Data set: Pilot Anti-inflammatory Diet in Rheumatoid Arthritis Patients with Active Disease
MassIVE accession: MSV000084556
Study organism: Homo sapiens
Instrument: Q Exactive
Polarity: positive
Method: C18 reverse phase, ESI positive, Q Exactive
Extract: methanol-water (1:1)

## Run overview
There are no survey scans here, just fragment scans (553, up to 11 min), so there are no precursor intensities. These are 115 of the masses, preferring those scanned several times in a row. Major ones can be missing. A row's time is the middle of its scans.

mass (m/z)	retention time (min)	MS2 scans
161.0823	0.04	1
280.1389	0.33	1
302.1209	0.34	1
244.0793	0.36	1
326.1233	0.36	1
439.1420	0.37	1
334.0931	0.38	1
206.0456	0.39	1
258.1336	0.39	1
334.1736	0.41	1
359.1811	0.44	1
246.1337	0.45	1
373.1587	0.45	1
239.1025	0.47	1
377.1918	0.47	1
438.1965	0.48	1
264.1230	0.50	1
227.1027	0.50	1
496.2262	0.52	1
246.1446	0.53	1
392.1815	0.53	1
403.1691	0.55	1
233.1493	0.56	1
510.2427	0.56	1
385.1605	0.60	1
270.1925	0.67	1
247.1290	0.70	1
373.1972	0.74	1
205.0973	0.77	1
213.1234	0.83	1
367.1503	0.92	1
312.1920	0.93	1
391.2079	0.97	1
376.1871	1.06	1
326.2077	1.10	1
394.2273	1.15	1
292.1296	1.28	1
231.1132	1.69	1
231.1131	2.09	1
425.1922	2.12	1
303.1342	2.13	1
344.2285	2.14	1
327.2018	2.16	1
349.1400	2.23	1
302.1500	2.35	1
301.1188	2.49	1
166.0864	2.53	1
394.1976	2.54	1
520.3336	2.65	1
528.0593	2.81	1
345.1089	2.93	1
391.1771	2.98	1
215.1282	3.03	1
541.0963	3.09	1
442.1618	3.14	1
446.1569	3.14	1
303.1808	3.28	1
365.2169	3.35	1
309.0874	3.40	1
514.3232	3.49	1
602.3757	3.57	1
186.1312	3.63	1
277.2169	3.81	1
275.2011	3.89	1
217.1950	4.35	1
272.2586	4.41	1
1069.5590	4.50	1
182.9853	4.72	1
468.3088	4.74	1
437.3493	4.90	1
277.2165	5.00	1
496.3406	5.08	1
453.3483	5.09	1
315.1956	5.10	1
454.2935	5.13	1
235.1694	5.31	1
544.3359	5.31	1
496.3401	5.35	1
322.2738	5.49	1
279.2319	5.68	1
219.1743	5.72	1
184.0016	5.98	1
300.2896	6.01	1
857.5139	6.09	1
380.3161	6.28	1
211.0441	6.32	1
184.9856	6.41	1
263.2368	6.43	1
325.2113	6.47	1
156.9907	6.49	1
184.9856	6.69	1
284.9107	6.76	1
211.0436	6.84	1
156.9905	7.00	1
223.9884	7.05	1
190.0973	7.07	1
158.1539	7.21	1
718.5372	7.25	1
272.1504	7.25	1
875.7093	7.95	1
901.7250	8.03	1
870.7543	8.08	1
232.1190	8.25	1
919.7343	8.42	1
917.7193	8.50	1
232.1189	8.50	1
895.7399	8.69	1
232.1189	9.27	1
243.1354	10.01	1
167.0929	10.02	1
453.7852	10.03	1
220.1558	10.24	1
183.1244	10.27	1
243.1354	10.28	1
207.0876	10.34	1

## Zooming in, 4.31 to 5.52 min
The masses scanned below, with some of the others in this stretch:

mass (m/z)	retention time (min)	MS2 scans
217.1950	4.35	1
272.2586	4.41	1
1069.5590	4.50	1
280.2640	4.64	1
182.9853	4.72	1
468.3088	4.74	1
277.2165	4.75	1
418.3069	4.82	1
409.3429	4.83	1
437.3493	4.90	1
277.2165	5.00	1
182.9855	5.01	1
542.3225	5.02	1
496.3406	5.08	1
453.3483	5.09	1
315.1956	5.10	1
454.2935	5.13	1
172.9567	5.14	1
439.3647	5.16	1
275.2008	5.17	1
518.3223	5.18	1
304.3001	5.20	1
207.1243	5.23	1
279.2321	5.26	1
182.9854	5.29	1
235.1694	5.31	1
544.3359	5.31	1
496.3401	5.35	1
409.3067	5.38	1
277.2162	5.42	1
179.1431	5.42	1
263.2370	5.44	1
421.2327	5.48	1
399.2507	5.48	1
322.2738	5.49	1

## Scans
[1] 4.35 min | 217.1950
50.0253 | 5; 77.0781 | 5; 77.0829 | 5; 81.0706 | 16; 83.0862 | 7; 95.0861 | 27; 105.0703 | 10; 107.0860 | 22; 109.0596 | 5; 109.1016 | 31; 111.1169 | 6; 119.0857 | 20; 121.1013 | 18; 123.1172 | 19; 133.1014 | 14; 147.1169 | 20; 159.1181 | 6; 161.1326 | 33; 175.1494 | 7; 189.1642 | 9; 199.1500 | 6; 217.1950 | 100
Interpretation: The ion is C16H25+. Confidence 1.00.
Fragment ions:
m/z 81.0706 C6H9+
m/z 83.0862 C6H11+
m/z 95.0861 C7H11+
m/z 105.0703 C8H9+
m/z 107.0860 C8H11+
m/z 109.1016 C8H13+
m/z 111.1169 C8H15+
m/z 119.0857 C9H11+ (C7H14 lost)
m/z 121.1013 C9H13+ (C7H12 lost)
m/z 123.1172 C9H15+ (C7H10 lost)
m/z 133.1014 C10H13+ (C6H12 lost)
m/z 147.1169 C11H15+ (C5H10 lost)
m/z 159.1181 C12H15+ (C4H10 lost)
m/z 161.1326 C12H17+ (C4H8 lost)
m/z 189.1642 C14H21+ (C2H4 lost)
m/z 217.1950 precursor

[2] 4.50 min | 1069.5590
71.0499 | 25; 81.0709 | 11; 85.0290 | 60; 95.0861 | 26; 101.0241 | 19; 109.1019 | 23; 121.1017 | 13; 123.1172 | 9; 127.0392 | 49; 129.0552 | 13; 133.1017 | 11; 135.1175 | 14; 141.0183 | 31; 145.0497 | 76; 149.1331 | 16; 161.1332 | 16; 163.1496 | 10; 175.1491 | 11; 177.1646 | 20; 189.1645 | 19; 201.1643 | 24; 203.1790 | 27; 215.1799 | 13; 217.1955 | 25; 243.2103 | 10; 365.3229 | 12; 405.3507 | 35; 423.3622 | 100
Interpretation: [M+H]+ of C54H84O21; probably Soyasaponin bg, CC1=C(O)C(=O)CC(OC2CC(C)(C)CC3C4=CCC5C6(C)CCC(OC7OC(C(=O)O)C(O)C(O)C7OC7OC(CO)C(O)C(O)C7OC7OC(C)C(O)C(O)C7O)C(C)(CO)C6CCC5(C)C4(C)CCC23C)O1 or a near isomer. Confidence 0.89.
Fragment ions:
m/z 71.0499 C4H7O+
m/z 81.0709 C6H9+
m/z 85.0290 C4H5O2+
m/z 95.0861 C7H11+
m/z 101.0241 C4H5O3+
m/z 109.1019 C8H13+
m/z 121.1017 C9H13+
m/z 123.1172 C9H15+
m/z 127.0392 C6H7O3+
m/z 129.0552 C6H9O3+
m/z 133.1017 C10H13+
m/z 135.1175 C10H15+
m/z 141.0183 C6H5O4+
m/z 145.0497 C6H9O4+
m/z 149.1331 C11H17+
m/z 161.1332 C12H17+
m/z 175.1491 C13H19+
m/z 177.1646 C13H21+
m/z 189.1645 C14H21+
m/z 201.1643 C15H21+
m/z 203.1790 C15H23+
m/z 215.1799 C16H23+
m/z 217.1955 C16H25+
m/z 243.2103 C18H27+
m/z 405.3507 C30H45+
m/z 423.3622 C30H47O+
Chance of each structure:
Soyasaponin bg, CC1=C(O)C(=O)CC(OC2CC(C)(C)CC3C4=CCC5C6(C)CCC(OC7OC(C(=O)O)C(O)C(O)C7OC7OC(CO)C(O)C(O)C7OC7OC(C)C(O)C(O)C7O)C(C)(CO)C6CCC5(C)C4(C)CCC23C)O1 as [M+H]+ 21%
Primulic acid, CC1OC(OC2C(OC3CCC4(C)C(CCC5(C)C4CC=C4C6CC(C)(C)CCC6(CO)C(O)CC45C)C3(C)C)OC(C(=O)O)C(OC3OC(COC4OC(CO)C(O)C(O)C4O)C(O)C(O)C3O)C2O)C(O)C(O)C1O as [M+H-2H2O]+ 3%
other 76%

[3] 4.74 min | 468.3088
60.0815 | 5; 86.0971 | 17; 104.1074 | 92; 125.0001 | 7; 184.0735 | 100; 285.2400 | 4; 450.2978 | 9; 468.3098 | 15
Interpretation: Fragments are those of a lysophosphatidylcholine. Mass fits LPC 14:0, C22H46NO7P, as [M+H]+. The spectrum gives chain length, not branching or attachment site.
Fragment ions:
m/z 60.0815 C3H10N+
m/z 86.0971 C5H12N+
m/z 104.1074 C5H14NO+
m/z 125.0001 C2H6O4P+
m/z 184.0735 C5H15NO4P+
m/z 450.2978 C22H45NO6P+ (H2O lost)
m/z 468.3098 precursor

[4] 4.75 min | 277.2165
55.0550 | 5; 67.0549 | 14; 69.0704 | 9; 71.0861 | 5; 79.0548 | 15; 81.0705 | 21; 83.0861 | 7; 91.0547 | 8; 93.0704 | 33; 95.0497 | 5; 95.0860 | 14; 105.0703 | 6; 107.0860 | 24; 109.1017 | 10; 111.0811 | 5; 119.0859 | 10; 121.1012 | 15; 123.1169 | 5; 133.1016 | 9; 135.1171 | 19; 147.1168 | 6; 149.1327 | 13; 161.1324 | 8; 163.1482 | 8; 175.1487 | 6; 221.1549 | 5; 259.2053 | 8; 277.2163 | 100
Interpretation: The ion is C18H29O2+. Confidence 1.00.
Fragment ions:
m/z 55.0550 C4H7+
m/z 67.0549 C5H7+
m/z 69.0704 C5H9+
m/z 71.0861 C5H11+
m/z 79.0548 C6H7+
m/z 81.0705 C6H9+
m/z 83.0861 C6H11+
m/z 91.0547 C7H7+
m/z 93.0704 C7H9+
m/z 95.0497 C6H7O+
m/z 95.0860 C7H11+
m/z 105.0703 C8H9+
m/z 107.0860 C8H11+
m/z 109.1017 C8H13+
m/z 111.0811 C7H11O+
m/z 119.0859 C9H11+
m/z 121.1012 C9H13+
m/z 123.1169 C9H15+
m/z 133.1016 C10H13+
m/z 135.1171 C10H15+
m/z 147.1168 C11H15+
m/z 149.1327 C11H17+
m/z 161.1324 C12H17+
m/z 163.1482 C12H19+
m/z 175.1487 C13H19+
m/z 221.1549 C14H21O2+ (C4H8 lost)
m/z 259.2053 C18H27O+ (H2O lost)
m/z 277.2163 precursor

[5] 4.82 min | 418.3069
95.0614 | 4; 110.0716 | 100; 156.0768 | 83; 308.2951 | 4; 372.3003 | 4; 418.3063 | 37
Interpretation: Likely formula C24H39N3O3 ([M+H]+, ion C24H40N3O3+). Confidence 0.99. Class: Carboxylic acids and derivatives.
Fragment ions:
m/z 110.0716 C5H8N3+
m/z 156.0768 C6H10N3O2+
m/z 418.3063 precursor

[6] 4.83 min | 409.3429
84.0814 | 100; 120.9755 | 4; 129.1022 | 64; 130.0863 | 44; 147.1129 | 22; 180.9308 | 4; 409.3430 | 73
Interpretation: A weak lead: FA 18:2 amide of lysine, C24H44N2O3, [M+H]+. Confidence 0.50.
Fragment ions:
m/z 84.0814 C5H10N+
m/z 129.1022 C6H13N2O+
m/z 130.0863 C6H12NO2+
m/z 147.1129 C6H15N2O2+
m/z 409.3430 precursor

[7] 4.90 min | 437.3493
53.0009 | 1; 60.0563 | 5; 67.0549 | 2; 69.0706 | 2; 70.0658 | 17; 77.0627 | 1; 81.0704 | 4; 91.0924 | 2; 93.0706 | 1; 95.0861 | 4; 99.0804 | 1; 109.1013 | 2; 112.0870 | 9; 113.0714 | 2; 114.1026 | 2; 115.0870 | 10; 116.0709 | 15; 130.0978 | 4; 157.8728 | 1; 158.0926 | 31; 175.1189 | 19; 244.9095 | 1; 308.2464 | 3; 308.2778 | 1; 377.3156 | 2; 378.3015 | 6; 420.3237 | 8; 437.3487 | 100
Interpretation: Likely formula C24H44N4O3 ([M+H]+, ion C24H45N4O3+). Confidence 0.99. Class: Carboxylic acids and derivatives.
Fragment ions:
m/z 67.0549 C5H7+
m/z 69.0706 C5H9+
m/z 70.0658 C4H8N+
m/z 81.0704 C6H9+
m/z 93.0706 C7H9+
m/z 95.0861 C7H11+
m/z 109.1013 C8H13+
m/z 112.0870 C5H10N3+
m/z 113.0714 C5H9N2O+
m/z 114.1026 C5H12N3+
m/z 115.0870 C5H11N2O+
m/z 116.0709 C5H10NO2+
m/z 130.0978 C5H12N3O+
m/z 158.0926 C6H12N3O2+
m/z 175.1189 C6H15N4O2+
m/z 377.3156 C23H41N2O2+ (CH4N2O lost)
m/z 378.3015 C23H40NO3+ (CH5N3 lost)
m/z 420.3237 C24H42N3O3+ (NH3 lost)
m/z 437.3487 precursor

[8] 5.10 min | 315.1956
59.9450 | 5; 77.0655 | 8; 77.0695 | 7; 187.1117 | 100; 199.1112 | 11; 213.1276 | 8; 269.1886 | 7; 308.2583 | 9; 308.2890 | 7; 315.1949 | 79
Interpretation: [M+H]+ of C20H26O3: CC(C)c1ccc2c(c1)C(=O)CC1C(C)(C(=O)O)CCCC21C, or an isomer much like it. Confidence 0.96. Class: Prenol lipids.
Fragment ions:
m/z 187.1117 C13H15O+
m/z 199.1112 C14H15O+
m/z 213.1276 C15H17O+
m/z 315.1949 precursor
Chance of each structure for C20H26O3 [M+H]+:
CC(C)c1ccc2c(c1)C(=O)CC1C(C)(C(=O)O)CCCC21C 29%
CC(C)c1ccc2c(c1)C(=O)CC1C(C)(OC=O)CCCC21C 11%
C=CCOc1ccc2c(c1)C1(C)CCCC(C)(C(=O)O)C1CC2 5%
other 55%

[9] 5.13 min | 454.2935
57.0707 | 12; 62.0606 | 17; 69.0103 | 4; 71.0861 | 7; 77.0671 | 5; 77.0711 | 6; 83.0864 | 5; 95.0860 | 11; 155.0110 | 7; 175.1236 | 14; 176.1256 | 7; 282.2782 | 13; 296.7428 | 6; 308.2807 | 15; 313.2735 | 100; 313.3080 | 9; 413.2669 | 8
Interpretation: Level 3: LPE 16:0 | C21H44NO7P | [M+H]+.
Fragment ions:
m/z 57.0707 C4H9+
m/z 62.0606 C2H8NO+
m/z 71.0861 C5H11+
m/z 83.0864 C6H11+
m/z 95.0860 C7H11+
m/z 155.0110 C3H8O5P+
m/z 313.2735 C19H37O3+
m/z 413.2669 C19H42O7P+ (C2H3N lost)

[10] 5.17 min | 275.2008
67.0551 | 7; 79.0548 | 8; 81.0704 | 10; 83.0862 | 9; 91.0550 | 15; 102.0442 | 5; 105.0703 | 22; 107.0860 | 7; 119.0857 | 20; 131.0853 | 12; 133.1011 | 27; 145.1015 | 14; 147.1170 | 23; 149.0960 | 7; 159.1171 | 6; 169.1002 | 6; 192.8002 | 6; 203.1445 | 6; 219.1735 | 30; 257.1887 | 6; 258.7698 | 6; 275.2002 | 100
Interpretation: The ion is C18H27O2+. Confidence 1.00.
Fragment ions:
m/z 67.0551 C5H7+
m/z 79.0548 C6H7+
m/z 81.0704 C6H9+
m/z 83.0862 C6H11+
m/z 91.0550 C7H7+
m/z 105.0703 C8H9+
m/z 107.0860 C8H11+
m/z 119.0857 C9H11+
m/z 131.0853 C10H11+
m/z 133.1011 C10H13+
m/z 145.1015 C11H13+
m/z 147.1170 C11H15+
m/z 149.0960 C10H13O+
m/z 159.1171 C12H15+
m/z 275.2002 precursor

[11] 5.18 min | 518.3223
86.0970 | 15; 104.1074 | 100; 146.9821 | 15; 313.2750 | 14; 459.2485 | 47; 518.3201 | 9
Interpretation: [M+Na]+ of LPC 16:0, C24H50NO7P; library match, given at the level the spectrum supports. Branching and the place of the chain on the backbone are not determined. Compound class: lysophosphatidylcholine.
Fragment ions:
m/z 86.0970 C5H12N+
m/z 104.1074 C5H14NO+
m/z 146.9821 C2H5NaO4P+
m/z 313.2750 C19H37O3+
m/z 459.2485 C21H41NaO7P+ (C3H9N lost)
m/z 518.3201 precursor

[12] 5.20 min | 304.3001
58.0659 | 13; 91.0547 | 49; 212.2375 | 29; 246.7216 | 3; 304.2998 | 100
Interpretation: [M]+ of C21H38N: Benzododecinium, CCCCCCCCCCCC[N+](C)(C)Cc1ccccc1, or an isomer much like it. Confidence 0.97. Class: Benzene and substituted derivatives.
Fragment ions:
m/z 58.0659 C3H8N+
m/z 91.0547 C7H7+
m/z 212.2375 C14H30N+ (C7H8 lost)
m/z 304.2998 precursor

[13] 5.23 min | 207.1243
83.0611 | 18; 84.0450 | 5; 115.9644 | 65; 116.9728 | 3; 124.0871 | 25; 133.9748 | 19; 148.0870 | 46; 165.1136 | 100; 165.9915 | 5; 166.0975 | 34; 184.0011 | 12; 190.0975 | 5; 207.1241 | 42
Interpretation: The ion is C10H15N4O+. Confidence 0.95.
Fragment ions:
m/z 83.0611 C4H7N2+
m/z 84.0450 C4H6NO+
m/z 124.0871 C6H10N3+ (C4H5NO lost)
m/z 148.0870 C8H10N3+ (C2H5NO lost)
m/z 165.1136 C8H13N4+ (C2H2O lost)
m/z 166.0975 C8H12N3O+ (C2H3N lost)
m/z 190.0975 C10H12N3O+ (NH3 lost)
m/z 207.1241 precursor

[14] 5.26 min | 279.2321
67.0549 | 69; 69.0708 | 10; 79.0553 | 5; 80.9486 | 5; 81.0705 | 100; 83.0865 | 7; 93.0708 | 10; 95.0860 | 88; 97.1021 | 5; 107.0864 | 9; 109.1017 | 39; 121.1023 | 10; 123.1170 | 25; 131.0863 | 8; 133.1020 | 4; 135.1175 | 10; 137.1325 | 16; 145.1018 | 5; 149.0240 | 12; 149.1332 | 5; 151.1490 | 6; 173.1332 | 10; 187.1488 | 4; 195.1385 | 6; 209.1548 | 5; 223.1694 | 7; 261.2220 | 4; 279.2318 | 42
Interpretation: The ion is C18H31O2+. Confidence 1.00. Class: Fatty Acyls.
Fragment ions:
m/z 67.0549 C5H7+
m/z 69.0708 C5H9+
m/z 79.0553 C6H7+
m/z 81.0705 C6H9+
m/z 83.0865 C6H11+
m/z 93.0708 C7H9+
m/z 95.0860 C7H11+
m/z 97.1021 C7H13+
m/z 107.0864 C8H11+
m/z 109.1017 C8H13+
m/z 121.1023 C9H13+
m/z 123.1170 C9H15+
m/z 131.0863 C10H11+
m/z 135.1175 C10H15+
m/z 137.1325 C10H17+
m/z 145.1018 C11H13+
m/z 149.1332 C11H17+
m/z 151.1490 C11H19+
m/z 195.1385 C12H19O2+ (C6H12 lost)
m/z 209.1548 C13H21O2+ (C5H10 lost)
m/z 223.1694 C14H23O2+ (C4H8 lost)
m/z 261.2220 C18H29O+ (H2O lost)
m/z 279.2318 precursor

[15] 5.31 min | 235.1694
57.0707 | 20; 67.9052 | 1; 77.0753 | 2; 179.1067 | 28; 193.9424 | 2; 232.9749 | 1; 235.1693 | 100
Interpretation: Likely formula C15H22O2 ([M+H]+, ion C15H23O2+). Confidence 0.95.
Fragment ions:
m/z 57.0707 C4H9+
m/z 179.1067 C11H15O2+ (C4H8 lost)
m/z 235.1693 precursor
Chance of each structure for C15H22O2 [M+H]+:
3,5-Ditert-butyl-4-hydroxybenzaldehyde, CC(C)(C)c1cc(C=O)cc(C(C)(C)C)c1O 46%
3,5-Di-tert-butylsalicylaldehyde, CC(C)(C)c1cc(C=O)c(O)c(C(C)(C)C)c1 8%
other 46%

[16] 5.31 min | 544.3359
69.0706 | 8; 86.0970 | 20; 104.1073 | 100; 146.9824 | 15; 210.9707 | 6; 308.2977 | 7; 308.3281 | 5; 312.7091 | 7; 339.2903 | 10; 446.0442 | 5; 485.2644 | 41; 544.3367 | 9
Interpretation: Lipid LPC 18:1 (C26H52NO7P, [M+Na]+), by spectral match. Double-bond position and branching are not determined. Belongs to lysophosphatidylcholine.
Fragment ions:
m/z 86.0970 C5H12N+
m/z 104.1073 C5H14NO+
m/z 146.9824 C2H5NaO4P+
m/z 339.2903 C21H39O3+
m/z 485.2644 C23H43NaO7P+ (C3H9N lost)
m/z 544.3367 precursor

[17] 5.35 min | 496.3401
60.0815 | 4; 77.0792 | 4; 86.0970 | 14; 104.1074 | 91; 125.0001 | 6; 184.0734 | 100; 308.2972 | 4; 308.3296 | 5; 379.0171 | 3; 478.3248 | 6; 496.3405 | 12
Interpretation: Fragments are those of a lysophosphatidylcholine. Mass fits LPC 16:0, C24H50NO7P, as [M+H]+. Branching and the place of the chain on the backbone are not determined.
Fragment ions:
m/z 60.0815 C3H10N+
m/z 86.0970 C5H12N+
m/z 104.1074 C5H14NO+
m/z 125.0001 C2H6O4P+
m/z 184.0734 C5H15NO4P+
m/z 496.3405 precursor

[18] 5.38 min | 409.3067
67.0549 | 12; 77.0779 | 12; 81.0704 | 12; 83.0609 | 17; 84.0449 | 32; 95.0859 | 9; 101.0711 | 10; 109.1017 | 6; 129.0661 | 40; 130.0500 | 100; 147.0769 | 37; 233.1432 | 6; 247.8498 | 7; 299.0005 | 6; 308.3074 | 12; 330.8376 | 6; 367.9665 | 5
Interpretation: A weak lead: FA 18:2 amide of glutamine, C23H40N2O4, [M+H]+. Confidence 0.53.
Fragment ions:
m/z 67.0549 C5H7+
m/z 81.0704 C6H9+
m/z 83.0609 C4H7N2+
m/z 84.0449 C4H6NO+
m/z 95.0859 C7H11+
m/z 101.0711 C4H9N2O+
m/z 109.1017 C8H13+
m/z 129.0661 C5H9N2O2+
m/z 130.0500 C5H8NO3+
m/z 147.0769 C5H11N2O3+

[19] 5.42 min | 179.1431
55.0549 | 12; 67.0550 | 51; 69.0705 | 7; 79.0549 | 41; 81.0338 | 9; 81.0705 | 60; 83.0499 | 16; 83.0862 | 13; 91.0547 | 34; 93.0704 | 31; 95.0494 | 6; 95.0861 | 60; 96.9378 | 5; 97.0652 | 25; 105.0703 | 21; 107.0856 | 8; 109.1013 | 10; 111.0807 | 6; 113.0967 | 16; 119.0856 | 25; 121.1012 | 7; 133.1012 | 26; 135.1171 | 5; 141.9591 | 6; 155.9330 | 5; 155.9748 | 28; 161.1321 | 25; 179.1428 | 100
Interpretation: The ion is C12H19O+. Confidence 0.99.
Fragment ions:
m/z 55.0549 C4H7+
m/z 67.0550 C5H7+
m/z 69.0705 C5H9+
m/z 79.0549 C6H7+
m/z 81.0338 C5H5O+ (C7H14 lost)
m/z 81.0705 C6H9+ (C6H10O lost)
m/z 83.0499 C5H7O+ (C7H12 lost)
m/z 83.0862 C6H11+ (C6H8O lost)
m/z 91.0547 C7H7+ (C5H12O lost)
m/z 93.0704 C7H9+ (C5H10O lost)
m/z 95.0494 C6H7O+ (C6H12 lost)
m/z 95.0861 C7H11+ (C5H8O lost)
m/z 97.0652 C6H9O+ (C6H10 lost)
m/z 105.0703 C8H9+ (C4H10O lost)
m/z 107.0856 C8H11+ (C4H8O lost)
m/z 109.1013 C8H13+ (C4H6O lost)
m/z 111.0807 C7H11O+ (C5H8 lost)
m/z 113.0967 C7H13O+ (C5H6 lost)
m/z 119.0856 C9H11+ (C3H8O lost)
m/z 121.1012 C9H13+ (C3H6O lost)
m/z 133.1012 C10H13+ (C2H6O lost)
m/z 135.1171 C10H15+ (C2H4O lost)
m/z 161.1321 C12H17+ (H2O lost)
m/z 179.1428 precursor

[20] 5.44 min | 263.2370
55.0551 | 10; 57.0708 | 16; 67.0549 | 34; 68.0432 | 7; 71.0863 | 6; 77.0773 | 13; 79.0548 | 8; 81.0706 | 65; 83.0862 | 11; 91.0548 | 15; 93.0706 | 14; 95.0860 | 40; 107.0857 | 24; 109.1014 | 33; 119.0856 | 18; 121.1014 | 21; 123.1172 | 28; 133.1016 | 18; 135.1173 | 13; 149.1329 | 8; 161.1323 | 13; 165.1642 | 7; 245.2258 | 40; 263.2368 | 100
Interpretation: The ion is C18H31O+. Confidence 1.00. Class: Fatty Acyls.
Fragment ions:
m/z 55.0551 C4H7+
m/z 57.0708 C4H9+
m/z 67.0549 C5H7+
m/z 71.0863 C5H11+
m/z 79.0548 C6H7+
m/z 81.0706 C6H9+
m/z 83.0862 C6H11+
m/z 91.0548 C7H7+
m/z 93.0706 C7H9+
m/z 95.0860 C7H11+
m/z 107.0857 C8H11+
m/z 109.1014 C8H13+
m/z 119.0856 C9H11+
m/z 121.1014 C9H13+
m/z 123.1172 C9H15+
m/z 133.1016 C10H13+
m/z 135.1173 C10H15+
m/z 149.1329 C11H17+
m/z 161.1323 C12H17+
m/z 165.1642 C12H21+ (C6H10O lost)
m/z 245.2258 C18H29+ (H2O lost)
m/z 263.2368 precursor

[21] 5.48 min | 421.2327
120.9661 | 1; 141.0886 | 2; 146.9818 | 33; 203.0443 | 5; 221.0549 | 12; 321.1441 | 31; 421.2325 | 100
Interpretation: Likely formula C18H39O7P ([M+Na]+, ion C18H39NaO7P+). Confidence 1.00. Class: Organic phosphoric acids and derivatives.
Fragment ions:
m/z 141.0886 C6H14NaO2+
m/z 146.9818 C2H5NaO4P+
m/z 203.0443 C6H13NaO4P+
m/z 221.0549 C6H15NaO5P+
m/z 321.1441 C12H27NaO6P+
m/z 421.2325 precursor
Chance of each structure for C18H39O7P [M+Na]+:
Tri(butoxyethyl)phosphate, CCCCOCCOP(=O)(OCCOCCCC)OCCOCCCC 17%
other 83%

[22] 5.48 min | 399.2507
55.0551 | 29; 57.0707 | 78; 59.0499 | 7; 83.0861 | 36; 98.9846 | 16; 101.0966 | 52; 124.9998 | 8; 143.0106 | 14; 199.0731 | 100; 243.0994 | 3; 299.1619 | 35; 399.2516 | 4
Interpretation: Appears at about the same time as scan 21, and the two masses fit one molecule, C18H39O7P, as [M+Na]+ there and [M+H]+ here. Best structure, with high confidence: Tri(butoxyethyl)phosphate, CCCCOCCOP(=O)(OCCOCCCC)OCCOCCCC (C18H39O7P, [M+H]+). Confidence 0.97. Class: Organic phosphoric acids and derivatives.
Fragment ions:
m/z 55.0551 C4H7+
m/z 57.0707 C4H9+ from *CCCC
m/z 59.0499 C3H7O+
m/z 83.0861 C6H11+
m/z 98.9846 H4O4P+
m/z 101.0966 C6H13O+ from *CCOCCCC
m/z 124.9998 C2H6O4P+
m/z 143.0106 C2H8O5P+
m/z 199.0731 C6H16O5P+
m/z 299.1619 C12H28O6P+ from *OP(=O)(OCCOCCCC)OCCOCCCC
m/z 399.2516 precursor
Chance of each structure for C18H39O7P [M+H]+:
Tri(butoxyethyl)phosphate, CCCCOCCOP(=O)(OCCOCCCC)OCCOCCCC 97%
other 3%

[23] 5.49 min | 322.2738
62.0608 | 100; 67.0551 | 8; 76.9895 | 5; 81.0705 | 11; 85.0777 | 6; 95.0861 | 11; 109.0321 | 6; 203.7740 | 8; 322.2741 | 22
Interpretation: [M+H]+ of NAE 18:3, C20H35NO2 (rule-based lipid annotation).
Fragment ions:
m/z 62.0608 C2H8NO+
m/z 67.0551 C5H7+
m/z 81.0705 C6H9+
m/z 95.0861 C7H11+
m/z 322.2741 precursor

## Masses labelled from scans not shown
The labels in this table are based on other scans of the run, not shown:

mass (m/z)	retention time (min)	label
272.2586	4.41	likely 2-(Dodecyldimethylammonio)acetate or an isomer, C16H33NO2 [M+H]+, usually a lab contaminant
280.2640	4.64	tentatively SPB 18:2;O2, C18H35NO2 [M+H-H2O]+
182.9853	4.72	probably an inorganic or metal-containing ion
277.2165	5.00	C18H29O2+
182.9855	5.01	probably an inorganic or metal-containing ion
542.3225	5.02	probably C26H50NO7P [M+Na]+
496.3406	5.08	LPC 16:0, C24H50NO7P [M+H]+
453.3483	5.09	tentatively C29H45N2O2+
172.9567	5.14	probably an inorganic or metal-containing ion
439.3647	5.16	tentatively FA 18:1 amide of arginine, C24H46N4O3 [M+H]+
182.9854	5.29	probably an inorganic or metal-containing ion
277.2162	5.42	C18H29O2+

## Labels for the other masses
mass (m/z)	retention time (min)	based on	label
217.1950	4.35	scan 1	C16H25+
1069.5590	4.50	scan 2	likely Soyasaponin bg or an isomer, C54H84O21 [M+H]+
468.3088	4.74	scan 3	LPC 14:0, C22H46NO7P [M+H]+
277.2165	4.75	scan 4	C18H29O2+
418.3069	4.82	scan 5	probably C24H39N3O3 [M+H]+
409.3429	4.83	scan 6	tentatively FA 18:2 amide of lysine, C24H44N2O3 [M+H]+
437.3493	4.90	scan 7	probably C24H44N4O3 [M+H]+
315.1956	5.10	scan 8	CC(C)c1ccc2c(c1)C(=O)CC1C(C)(C(=O)O)CCCC21C or an isomer, C20H26O3 [M+H]+
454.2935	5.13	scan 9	LPE 16:0, C21H44NO7P [M+H]+
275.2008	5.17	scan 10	C18H27O2+
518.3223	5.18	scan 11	putatively LPC 16:0, C24H50NO7P [M+Na]+
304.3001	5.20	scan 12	Benzododecinium or an isomer, C21H38N [M]+, usually a lab contaminant
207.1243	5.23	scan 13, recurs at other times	C10H15N4O+ (perhaps background, or a peak's tail)
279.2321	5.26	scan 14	C18H31O2+
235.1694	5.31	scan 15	probably C15H22O2 [M+H]+
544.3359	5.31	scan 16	putatively LPC 18:1, C26H52NO7P [M+Na]+
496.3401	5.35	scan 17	LPC 16:0, C24H50NO7P [M+H]+
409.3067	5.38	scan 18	tentatively FA 18:2 amide of glutamine, C23H40N2O4 [M+H]+
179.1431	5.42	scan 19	C12H19O+
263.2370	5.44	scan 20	C18H31O+
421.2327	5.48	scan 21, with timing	probably [M+Na]+ of the molecule that gives 399.2507 (Tri(butoxyethyl)phosphate), usually a lab contaminant
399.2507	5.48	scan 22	Tri(butoxyethyl)phosphate, C18H39O7P [M+H]+, usually a lab contaminant
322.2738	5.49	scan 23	NAE 18:3, C20H35NO2 [M+H]+

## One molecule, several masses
- At 5.48 min, 2 masses probably come from one molecule, Tri(butoxyethyl)phosphate (C18H39O7P), usually a lab contaminant: 399.2507 [M+H]+ and 421.2327 [M+Na]+.